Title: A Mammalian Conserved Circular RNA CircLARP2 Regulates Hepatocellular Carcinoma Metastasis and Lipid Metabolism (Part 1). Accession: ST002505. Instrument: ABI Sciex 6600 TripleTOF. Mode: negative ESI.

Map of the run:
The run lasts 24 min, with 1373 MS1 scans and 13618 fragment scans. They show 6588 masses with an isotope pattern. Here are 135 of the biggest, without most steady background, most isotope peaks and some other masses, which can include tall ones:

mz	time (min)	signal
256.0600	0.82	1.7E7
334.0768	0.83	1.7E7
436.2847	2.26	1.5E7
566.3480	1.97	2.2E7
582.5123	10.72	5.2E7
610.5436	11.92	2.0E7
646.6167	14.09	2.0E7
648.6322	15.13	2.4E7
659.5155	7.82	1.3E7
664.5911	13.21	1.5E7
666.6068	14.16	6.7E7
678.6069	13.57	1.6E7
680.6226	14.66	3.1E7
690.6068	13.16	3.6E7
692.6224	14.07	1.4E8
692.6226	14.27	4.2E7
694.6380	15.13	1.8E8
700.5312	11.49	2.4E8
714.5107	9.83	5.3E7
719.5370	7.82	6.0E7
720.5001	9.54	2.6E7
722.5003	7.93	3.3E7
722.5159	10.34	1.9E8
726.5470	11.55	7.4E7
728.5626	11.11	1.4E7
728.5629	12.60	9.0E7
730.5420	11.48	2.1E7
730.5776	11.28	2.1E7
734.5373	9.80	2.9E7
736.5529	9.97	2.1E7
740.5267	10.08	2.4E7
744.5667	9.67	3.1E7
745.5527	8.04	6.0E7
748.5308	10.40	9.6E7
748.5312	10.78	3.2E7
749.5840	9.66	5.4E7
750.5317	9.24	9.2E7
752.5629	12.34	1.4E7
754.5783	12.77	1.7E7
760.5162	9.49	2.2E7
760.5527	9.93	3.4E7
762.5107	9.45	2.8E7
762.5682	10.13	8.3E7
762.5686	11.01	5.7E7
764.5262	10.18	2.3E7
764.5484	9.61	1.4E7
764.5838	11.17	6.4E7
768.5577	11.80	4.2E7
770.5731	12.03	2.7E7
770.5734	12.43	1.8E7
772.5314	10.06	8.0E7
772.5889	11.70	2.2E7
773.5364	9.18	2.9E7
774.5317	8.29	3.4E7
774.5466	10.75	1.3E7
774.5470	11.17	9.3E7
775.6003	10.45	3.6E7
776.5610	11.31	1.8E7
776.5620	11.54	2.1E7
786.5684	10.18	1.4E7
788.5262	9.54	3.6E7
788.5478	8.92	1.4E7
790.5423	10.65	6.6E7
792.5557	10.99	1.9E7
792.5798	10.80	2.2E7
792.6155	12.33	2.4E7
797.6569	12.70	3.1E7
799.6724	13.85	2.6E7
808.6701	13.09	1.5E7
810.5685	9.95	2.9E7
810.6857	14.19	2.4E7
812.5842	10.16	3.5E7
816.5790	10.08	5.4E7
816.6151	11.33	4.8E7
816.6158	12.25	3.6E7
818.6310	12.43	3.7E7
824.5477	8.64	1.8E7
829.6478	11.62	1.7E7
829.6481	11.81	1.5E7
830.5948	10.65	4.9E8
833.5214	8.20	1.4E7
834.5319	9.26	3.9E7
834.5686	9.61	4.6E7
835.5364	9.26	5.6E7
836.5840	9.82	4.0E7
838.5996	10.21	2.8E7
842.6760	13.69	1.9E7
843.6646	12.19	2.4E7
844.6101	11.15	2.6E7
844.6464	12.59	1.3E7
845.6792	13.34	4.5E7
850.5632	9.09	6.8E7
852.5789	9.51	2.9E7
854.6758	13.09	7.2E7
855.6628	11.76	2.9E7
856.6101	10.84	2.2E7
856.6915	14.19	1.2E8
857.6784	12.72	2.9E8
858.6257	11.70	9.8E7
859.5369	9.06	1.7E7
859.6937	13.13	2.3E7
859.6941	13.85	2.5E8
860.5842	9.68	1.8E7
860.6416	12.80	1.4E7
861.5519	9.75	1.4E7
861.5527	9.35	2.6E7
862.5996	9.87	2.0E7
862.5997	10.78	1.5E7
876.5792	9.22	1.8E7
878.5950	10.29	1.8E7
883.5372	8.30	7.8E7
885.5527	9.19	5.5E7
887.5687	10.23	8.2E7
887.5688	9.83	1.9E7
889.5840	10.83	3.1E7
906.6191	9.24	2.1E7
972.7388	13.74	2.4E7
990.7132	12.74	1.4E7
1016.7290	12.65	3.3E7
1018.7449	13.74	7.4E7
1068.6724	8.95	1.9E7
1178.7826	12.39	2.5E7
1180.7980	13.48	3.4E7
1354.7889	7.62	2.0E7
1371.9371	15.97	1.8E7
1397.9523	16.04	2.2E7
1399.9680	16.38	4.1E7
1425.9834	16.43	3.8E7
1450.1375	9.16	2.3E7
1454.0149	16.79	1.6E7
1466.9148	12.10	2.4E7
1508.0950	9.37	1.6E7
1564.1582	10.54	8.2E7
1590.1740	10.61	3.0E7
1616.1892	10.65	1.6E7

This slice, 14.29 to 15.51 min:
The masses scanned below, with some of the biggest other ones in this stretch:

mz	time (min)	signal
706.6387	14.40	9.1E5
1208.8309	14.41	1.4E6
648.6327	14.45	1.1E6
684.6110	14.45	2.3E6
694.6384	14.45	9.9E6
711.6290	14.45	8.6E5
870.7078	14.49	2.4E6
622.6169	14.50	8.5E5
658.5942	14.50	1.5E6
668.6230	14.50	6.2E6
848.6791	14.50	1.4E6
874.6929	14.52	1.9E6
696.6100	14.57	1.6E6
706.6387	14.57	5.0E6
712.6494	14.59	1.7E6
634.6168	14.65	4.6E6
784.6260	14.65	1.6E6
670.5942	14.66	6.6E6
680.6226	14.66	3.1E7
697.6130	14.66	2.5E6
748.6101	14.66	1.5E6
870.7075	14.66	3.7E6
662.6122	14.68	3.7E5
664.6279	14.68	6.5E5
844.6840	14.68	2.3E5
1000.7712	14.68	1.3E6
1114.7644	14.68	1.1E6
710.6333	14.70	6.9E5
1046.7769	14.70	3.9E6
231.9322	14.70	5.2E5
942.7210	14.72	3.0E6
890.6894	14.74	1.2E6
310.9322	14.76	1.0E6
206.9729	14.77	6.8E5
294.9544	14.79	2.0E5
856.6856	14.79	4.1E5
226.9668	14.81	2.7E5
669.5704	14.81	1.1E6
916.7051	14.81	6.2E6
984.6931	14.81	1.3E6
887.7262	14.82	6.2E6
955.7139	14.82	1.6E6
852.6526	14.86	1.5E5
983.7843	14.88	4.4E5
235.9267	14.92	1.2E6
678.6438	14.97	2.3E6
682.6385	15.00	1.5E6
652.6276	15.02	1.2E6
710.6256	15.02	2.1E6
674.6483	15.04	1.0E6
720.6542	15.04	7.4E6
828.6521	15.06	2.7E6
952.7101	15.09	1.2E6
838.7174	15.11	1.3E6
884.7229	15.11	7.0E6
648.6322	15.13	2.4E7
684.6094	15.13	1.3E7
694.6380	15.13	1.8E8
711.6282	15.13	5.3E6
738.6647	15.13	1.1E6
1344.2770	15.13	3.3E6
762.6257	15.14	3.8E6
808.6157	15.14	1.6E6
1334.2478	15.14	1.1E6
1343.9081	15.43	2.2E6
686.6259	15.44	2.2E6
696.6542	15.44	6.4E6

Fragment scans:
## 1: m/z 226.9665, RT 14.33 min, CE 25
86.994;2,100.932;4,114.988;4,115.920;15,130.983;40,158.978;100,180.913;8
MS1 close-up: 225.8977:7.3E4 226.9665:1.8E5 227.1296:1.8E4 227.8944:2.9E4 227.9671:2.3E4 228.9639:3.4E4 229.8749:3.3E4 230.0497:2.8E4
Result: Reads as inorganic or metal-containing ion. (p = 0.80)

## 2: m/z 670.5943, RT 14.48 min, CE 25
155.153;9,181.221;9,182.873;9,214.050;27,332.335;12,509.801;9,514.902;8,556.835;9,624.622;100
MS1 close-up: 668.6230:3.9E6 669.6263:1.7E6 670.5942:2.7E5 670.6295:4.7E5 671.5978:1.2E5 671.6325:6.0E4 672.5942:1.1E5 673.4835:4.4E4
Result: Reads as inorganic or metal-containing ion. (p = 0.65) The spectrum may be mixed.

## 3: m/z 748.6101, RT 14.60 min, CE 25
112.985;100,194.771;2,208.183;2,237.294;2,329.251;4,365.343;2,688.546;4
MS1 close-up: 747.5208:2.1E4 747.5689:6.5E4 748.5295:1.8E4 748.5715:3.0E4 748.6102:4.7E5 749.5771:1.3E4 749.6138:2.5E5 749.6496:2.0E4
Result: The ion is C43H83NNaO7-. This ion alone may not settle the call.

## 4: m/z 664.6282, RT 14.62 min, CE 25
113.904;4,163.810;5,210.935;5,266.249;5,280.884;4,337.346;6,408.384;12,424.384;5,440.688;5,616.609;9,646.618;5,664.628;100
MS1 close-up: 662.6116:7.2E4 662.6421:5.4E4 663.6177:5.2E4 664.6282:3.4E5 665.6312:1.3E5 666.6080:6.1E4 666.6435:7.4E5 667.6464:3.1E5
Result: Fragment formulas: 646.618 C42H80NO3-, 266.249 C17H32NO-. Tentative composition C42H82NO4-.

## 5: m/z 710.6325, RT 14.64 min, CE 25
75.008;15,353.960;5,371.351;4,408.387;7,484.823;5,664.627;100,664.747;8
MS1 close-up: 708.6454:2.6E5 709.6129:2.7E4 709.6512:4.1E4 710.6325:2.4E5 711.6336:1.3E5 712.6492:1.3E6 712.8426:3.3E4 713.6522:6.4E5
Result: Tentative composition C43H84NO6-. This ion alone may not settle the call. (p = 0.58)

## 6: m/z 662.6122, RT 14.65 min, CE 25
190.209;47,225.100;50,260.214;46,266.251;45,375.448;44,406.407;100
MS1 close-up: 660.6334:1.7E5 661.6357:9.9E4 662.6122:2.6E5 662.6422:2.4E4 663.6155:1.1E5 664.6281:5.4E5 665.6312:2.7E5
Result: Tentative composition C42H80NO4-. This ion alone may not settle the call.

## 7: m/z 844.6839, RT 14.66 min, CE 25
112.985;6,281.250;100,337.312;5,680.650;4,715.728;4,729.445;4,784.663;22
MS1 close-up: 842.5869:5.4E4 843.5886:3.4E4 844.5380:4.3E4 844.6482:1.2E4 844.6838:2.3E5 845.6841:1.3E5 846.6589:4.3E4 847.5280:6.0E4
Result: Tentative composition C48H95NO8P-. This scan alone may not settle the call. (p = 0.75)

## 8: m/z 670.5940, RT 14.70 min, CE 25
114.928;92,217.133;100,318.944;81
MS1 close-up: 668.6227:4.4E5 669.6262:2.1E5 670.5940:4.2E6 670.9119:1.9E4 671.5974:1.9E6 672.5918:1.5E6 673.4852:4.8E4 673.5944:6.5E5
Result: The ion is C41H81ClNO3-. This ion alone may not settle the call. Much of the strong signal is not assigned to this ion.

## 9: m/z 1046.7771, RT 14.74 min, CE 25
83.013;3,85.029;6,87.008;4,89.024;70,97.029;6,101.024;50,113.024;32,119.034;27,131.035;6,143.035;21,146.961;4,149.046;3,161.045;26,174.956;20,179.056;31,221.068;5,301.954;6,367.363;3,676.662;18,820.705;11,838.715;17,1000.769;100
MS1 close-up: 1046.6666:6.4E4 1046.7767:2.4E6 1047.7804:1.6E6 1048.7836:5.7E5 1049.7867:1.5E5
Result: Tentative composition C57H108NO15-. This ion alone may not settle the call. (p = 0.89)

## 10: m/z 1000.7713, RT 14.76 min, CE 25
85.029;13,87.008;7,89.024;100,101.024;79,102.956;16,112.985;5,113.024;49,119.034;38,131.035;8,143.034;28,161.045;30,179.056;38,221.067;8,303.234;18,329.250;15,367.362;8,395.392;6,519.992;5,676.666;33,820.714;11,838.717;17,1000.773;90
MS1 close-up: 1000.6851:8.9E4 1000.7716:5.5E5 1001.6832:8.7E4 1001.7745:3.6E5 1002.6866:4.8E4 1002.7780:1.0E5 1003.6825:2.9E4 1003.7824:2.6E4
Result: Appears at about the same time as scan 9, and together they fit one molecule, C56H107NO13, as [M+HCOO]- there and [M-H]- here. That would make the ion C56H106NO13-.

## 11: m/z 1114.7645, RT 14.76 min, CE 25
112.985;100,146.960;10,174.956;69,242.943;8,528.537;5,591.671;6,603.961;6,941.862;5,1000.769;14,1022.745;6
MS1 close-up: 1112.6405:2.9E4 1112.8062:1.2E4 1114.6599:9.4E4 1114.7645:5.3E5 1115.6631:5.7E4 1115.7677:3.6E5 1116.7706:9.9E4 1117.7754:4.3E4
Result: Elutes with scan 9, and the two masses fit one molecule, C56H107NO13, as [M+HCOO]- there and [M+HCOO+HCOONa]- here. From this scan alone: Probably Hex2Cer 44:1;O2, C56H107NO13, as [M+CF3COO]-. This ion alone may not settle the call. (p = 0.85)

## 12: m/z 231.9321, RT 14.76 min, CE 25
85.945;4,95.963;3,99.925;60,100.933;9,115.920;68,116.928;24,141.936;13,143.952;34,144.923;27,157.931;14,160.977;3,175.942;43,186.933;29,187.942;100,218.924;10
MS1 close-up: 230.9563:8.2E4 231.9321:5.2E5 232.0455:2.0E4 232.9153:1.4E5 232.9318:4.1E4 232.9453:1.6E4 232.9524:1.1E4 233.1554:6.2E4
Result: Reads as inorganic or metal-containing ion. (p = 0.80)

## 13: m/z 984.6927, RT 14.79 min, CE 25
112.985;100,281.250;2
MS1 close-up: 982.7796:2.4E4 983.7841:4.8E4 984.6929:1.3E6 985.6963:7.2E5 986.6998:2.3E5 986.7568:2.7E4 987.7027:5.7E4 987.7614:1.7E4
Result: The ion is C52H100NNaO12P-. This ion alone may not settle the call.

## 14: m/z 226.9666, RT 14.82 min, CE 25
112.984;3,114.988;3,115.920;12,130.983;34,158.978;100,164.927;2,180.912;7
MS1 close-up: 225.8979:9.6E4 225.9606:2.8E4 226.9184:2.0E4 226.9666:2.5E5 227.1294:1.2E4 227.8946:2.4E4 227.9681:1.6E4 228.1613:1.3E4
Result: Reads as inorganic or metal-containing ion. (p = 0.80)

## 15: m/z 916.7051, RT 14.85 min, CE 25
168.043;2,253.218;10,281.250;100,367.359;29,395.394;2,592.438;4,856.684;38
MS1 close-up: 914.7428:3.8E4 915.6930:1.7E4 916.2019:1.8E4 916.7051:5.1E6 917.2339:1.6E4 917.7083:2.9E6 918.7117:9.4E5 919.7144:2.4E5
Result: Fragments: 856.684 C49H95NO8P-, 367.359 C24H47O2-, 281.250 C18H33O2-. The fragments point to phosphatidylcholine: PC 18:1_24:0, C50H98NO8P, [M+HCOO]-.

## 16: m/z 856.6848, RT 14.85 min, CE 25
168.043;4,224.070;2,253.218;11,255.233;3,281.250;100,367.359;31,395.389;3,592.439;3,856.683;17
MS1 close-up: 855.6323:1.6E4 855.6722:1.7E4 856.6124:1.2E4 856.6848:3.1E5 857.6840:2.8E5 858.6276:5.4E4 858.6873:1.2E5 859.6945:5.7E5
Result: Assigned ions: 367.359 C24H47O2-, 281.250 C18H33O2-, 253.218 C16H29O2-. Ion C49H95NO8P-, likely [M-H]- of C49H96NO8P; structure open. (p = 0.90). Class: Glycerophospholipids.
Candidates for C49H96NO8P [M-H]-, with the chance of each:
  0.07 CCCCCCCCC=CCCCCCCCC(=O)OC(COC(=O)CCCCCCCCCCCCCCCCCCCCCCC)COP(=O)(O)OCCN(C)C
  0.07 CCCCCCCCC=CCCCCCCCC(=O)OCC(COP(=O)(O)OCCN(C)C)OC(=O)CCCCCCCCCCCCCCCCCCCCCCC
  0.86 something else

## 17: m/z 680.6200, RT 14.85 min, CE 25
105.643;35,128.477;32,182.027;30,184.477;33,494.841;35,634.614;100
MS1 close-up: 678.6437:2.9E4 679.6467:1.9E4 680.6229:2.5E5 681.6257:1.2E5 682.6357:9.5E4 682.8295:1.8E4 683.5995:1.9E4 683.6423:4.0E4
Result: Appears at about the same time as scan 8, and together they fit one molecule, C41H81NO3, as [M+Cl]- there and [M+HCOO]- here. That would make the ion C42H82NO5-.

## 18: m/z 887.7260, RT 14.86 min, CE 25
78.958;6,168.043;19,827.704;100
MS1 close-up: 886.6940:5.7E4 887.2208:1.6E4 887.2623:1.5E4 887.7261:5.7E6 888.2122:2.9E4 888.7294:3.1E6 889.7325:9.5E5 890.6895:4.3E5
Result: Peaks explained: 827.704 C48H96N2O6P-, 168.043 C4H11NO4P-. [M+HCOO]- of SM 44:1;O2, C49H99N2O6P. (p = 0.95)

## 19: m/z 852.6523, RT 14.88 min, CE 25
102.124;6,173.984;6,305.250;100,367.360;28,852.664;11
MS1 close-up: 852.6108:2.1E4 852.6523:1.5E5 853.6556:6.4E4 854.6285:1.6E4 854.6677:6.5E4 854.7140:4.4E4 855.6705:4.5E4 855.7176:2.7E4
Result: Assigned ions: 367.360 C24H47O2-, 305.250 C20H33O2-. Probably PE 44:3, C49H92NO8P, as [M-H]-. (p = 0.81)

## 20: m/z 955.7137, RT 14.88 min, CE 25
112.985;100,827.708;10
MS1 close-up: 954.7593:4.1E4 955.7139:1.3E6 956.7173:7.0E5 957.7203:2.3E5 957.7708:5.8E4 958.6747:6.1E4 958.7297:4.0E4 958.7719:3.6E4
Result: Appears at about the same time as scan 18, and together they fit one molecule, C49H99N2O6P, as [M+HCOO]- there and [M+HCOO+HCOONa]- here. The ion is then C51H101N2NaO10P-.

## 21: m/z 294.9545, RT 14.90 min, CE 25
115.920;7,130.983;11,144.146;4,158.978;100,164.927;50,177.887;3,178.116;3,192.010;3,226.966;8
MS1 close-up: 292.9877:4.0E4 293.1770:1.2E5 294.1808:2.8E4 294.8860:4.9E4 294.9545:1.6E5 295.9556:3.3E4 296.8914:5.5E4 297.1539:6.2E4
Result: Reads as inorganic or metal-containing ion. (p = 0.80)

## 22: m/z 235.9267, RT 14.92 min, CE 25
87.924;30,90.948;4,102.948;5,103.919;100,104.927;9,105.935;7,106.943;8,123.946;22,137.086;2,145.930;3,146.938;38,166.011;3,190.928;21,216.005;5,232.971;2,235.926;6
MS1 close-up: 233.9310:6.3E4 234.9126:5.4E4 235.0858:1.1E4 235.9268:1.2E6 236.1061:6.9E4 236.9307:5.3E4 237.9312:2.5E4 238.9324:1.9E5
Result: Reads as inorganic or metal-containing ion. (p = 0.80)

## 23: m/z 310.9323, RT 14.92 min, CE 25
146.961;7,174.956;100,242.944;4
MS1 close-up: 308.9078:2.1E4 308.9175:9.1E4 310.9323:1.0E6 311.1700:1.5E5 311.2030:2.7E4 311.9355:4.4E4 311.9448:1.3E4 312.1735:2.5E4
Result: Reads as inorganic or metal-containing ion. (p = 0.80)

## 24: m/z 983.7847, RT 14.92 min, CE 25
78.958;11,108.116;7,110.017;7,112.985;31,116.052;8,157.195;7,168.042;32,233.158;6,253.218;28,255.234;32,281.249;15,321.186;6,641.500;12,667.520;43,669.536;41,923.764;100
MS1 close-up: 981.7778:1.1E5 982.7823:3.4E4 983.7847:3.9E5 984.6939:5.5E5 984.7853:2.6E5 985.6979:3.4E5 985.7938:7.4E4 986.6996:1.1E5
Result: Peaks explained: 923.764 C54H104N2O7P-, 669.536 C38H74N2O5P-, 667.520 C38H72N2O5P-, 255.234 C16H31O2-. Tentative composition C56H108N2O9P-. (p = 0.66).
Candidates for C55H107N2O7P [M+HCOO]-, with the chance of each:
  0.10 CCCCCCCCC=CCCCCCC(=O)NC(COP(=O)([O-])OCC[N+](C)(C)C)C(C=CCCCCCCCCCCCCC)OC(=O)CCCCCCCCCCCCCCC
  0.09 CCCCCCC=CCCCCCCCCCC(=O)NC(COP(=O)([O-])OCC[N+](C)(C)C)C(C=CCCCCCCCCCCC)OC(=O)CCCCCCCCCCCCCCC
  0.06 CCCCCCCCCC=CCCCCCC(=O)NC(COP(=O)([O-])OCC[N+](C)(C)C)C(C=CCCCCCCCCCCCC)OC(=O)CCCCCCCCCCCCCCC
  0.75 something else

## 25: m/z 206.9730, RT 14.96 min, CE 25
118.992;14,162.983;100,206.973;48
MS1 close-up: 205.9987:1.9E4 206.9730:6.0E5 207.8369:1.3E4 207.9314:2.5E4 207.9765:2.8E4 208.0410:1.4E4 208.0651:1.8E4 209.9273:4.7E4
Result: Reads as inorganic or metal-containing ion. (p = 0.80)

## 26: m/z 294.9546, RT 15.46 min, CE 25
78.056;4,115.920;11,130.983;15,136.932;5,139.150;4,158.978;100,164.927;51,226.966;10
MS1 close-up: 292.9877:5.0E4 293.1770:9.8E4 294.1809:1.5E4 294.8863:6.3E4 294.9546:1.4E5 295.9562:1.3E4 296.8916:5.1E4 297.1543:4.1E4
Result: Reads as inorganic or metal-containing ion. (p = 0.80)

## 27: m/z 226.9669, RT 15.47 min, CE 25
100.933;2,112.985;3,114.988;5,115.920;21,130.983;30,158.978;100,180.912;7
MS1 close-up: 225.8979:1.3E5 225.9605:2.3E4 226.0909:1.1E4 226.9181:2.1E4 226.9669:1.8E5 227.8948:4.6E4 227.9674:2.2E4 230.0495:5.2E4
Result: Reads as inorganic or metal-containing ion. (p = 0.80)

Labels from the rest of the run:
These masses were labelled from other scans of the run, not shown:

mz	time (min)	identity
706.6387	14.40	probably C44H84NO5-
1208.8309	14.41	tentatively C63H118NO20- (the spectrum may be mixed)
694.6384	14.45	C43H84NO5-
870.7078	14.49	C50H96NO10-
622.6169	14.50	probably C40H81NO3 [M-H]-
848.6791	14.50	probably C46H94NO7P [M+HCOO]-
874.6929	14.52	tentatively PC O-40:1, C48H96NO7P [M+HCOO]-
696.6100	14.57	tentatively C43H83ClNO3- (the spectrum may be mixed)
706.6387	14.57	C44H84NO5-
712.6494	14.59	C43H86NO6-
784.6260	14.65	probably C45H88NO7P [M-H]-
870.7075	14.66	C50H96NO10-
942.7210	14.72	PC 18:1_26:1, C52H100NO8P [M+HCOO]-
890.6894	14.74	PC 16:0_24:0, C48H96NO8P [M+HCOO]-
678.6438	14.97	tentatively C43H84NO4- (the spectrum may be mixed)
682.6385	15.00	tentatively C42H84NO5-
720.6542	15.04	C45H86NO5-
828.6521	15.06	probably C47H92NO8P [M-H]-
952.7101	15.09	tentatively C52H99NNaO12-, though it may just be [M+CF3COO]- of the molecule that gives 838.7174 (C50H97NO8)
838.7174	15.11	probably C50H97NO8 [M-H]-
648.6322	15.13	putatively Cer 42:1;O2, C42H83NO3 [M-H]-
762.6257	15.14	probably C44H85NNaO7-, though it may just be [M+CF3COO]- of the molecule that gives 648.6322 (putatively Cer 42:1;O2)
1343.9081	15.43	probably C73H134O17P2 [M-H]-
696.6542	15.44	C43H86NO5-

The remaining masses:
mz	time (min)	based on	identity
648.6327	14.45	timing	probably [M-H]- of the molecule that gives 694.6384 (C42H83NO3)
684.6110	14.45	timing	probably [M+Cl]- of the molecule that gives 694.6384 (C42H83NO3)
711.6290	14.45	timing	probably [M+NO3]- of the molecule that gives 694.6384 (C42H83NO3)
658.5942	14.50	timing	probably [M+Cl]- of the molecule that gives 622.6169 (C40H81NO3)
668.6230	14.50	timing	probably [M+HCOO]- of the molecule that gives 622.6169 (C40H81NO3)
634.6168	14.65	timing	probably [M-H]- of the molecule that gives 680.6226 (C41H81NO3)
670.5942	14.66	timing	probably [M+Cl]- of the molecule that gives 680.6226 (C41H81NO3)
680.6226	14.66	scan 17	probably C42H82NO5- (the spectrum may be mixed), which with 634.6168, 670.5942, 697.6130 and 748.6101 fits [M+HCOO]- of C41H81NO3
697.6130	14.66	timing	probably [M+NO3]- of the molecule that gives 680.6226 (C41H81NO3)
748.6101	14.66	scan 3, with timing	probably [M+HCOO+HCOONa]- of the molecule that gives 680.6226 (C41H81NO3)
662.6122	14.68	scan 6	tentatively C42H80NO4-
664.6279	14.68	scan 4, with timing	C42H82NO4-, probably an in-source fragment of the molecule that gives 710.6333 (tentatively C43H84NO6-)
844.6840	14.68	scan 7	tentatively C48H95NO8P-
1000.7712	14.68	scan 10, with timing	probably [M-H]- of the molecule that gives 1114.7644 (likely Hex2Cer 44:1;O2)
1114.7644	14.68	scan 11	likely Hex2Cer 44:1;O2, C56H107NO13 [M+CF3COO]-
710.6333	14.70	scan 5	tentatively C43H84NO6-
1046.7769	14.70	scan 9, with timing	probably [M+HCOO]- of the molecule that gives 1114.7644 (likely Hex2Cer 44:1;O2)
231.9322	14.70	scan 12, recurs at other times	probably an inorganic or metal-containing ion (perhaps background, or a peak's tail)
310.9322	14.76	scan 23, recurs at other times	probably an inorganic or metal-containing ion (perhaps background, or a peak's tail)
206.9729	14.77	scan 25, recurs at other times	probably an inorganic or metal-containing ion (perhaps background, or a peak's tail)
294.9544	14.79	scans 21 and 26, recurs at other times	probably an inorganic or metal-containing ion (perhaps background, or a peak's tail)
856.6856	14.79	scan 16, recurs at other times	probably C49H96NO8P [M-H]- (perhaps background, or a peak's tail)
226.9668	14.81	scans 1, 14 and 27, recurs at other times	probably an inorganic or metal-containing ion (perhaps background, or a peak's tail)
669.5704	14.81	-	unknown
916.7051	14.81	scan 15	PC 18:1_24:0, C50H98NO8P [M+HCOO]-
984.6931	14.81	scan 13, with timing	probably [M+HCOO+HCOONa]- of the molecule that gives 916.7051 (PC 18:1_24:0)
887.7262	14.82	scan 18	SM 44:1;O2, C49H99N2O6P [M+HCOO]-
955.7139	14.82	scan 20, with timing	probably [M+HCOO+HCOONa]- of the molecule that gives 887.7262 (SM 44:1;O2)
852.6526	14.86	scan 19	likely PE 44:3, C49H92NO8P [M-H]-
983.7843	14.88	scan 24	tentatively C56H108N2O9P-
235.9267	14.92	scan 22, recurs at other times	probably an inorganic or metal-containing ion (perhaps background, or a peak's tail)
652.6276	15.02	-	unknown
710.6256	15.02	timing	probably [M+Cl]- of the molecule that gives 720.6542 (C44H85NO3)
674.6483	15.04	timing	probably [M-H]- of the molecule that gives 720.6542 (C44H85NO3)
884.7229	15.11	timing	probably [M+HCOO]- of the molecule that gives 838.7174 (C50H97NO8)
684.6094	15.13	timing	probably [M+Cl]- of the molecule that gives 648.6322 (putatively Cer 42:1;O2)
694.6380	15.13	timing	probably [M+HCOO]- of the molecule that gives 648.6322 (putatively Cer 42:1;O2)
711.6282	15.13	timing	probably [M+NO3]- of the molecule that gives 648.6322 (putatively Cer 42:1;O2)
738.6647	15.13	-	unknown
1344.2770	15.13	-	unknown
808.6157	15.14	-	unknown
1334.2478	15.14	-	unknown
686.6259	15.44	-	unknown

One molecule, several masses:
- At 14.45 min, 4 masses probably come from one molecule, C42H83NO3: 694.6384 [M+HCOO]-, 648.6327 [M-H]-, 684.6110 [M+Cl]- and 711.6290 [M+NO3]-.
- At 14.50 min, 3 masses probably come from one molecule, C40H81NO3: 622.6169 [M-H]-, 668.6230 [M+HCOO]- and 658.5942 [M+Cl]-.
- At 14.66 min, 5 masses probably come from one molecule, C41H81NO3: 680.6226 [M+HCOO]-, 634.6168 [M-H]-, 670.5942 [M+Cl]-, 697.6130 [M+NO3]- and 748.6101 [M+HCOO+HCOONa]-.
- At 14.68 min, 3 masses probably come from one molecule, likely Hex2Cer 44:1;O2 (C56H107NO13): 1114.7644 [M+CF3COO]-, 1000.7712 [M-H]- and 1046.7769 [M+HCOO]-.
- At 14.81 min, 2 masses probably come from one molecule, PC 18:1_24:0 (C50H98NO8P): 916.7051 [M+HCOO]- and 984.6931 [M+HCOO+HCOONa]-.
- At 14.82 min, 2 masses probably come from one molecule, SM 44:1;O2 (C49H99N2O6P): 887.7262 [M+HCOO]- and 955.7139 [M+HCOO+HCOONa]-.
- At 15.04 min, 3 masses probably come from one molecule, C44H85NO3: 720.6542 [M+HCOO]-, 674.6483 [M-H]- and 710.6256 [M+Cl]-.
- At 15.11 min, 2 masses probably come from one molecule, C50H97NO8: 838.7174 [M-H]- and 884.7229 [M+HCOO]-.
- At 15.13 min, 4 masses probably come from one molecule, putatively Cer 42:1;O2 (C42H83NO3): 648.6322 [M-H]-, 694.6380 [M+HCOO]-, 684.6094 [M+Cl]- and 711.6282 [M+NO3]-.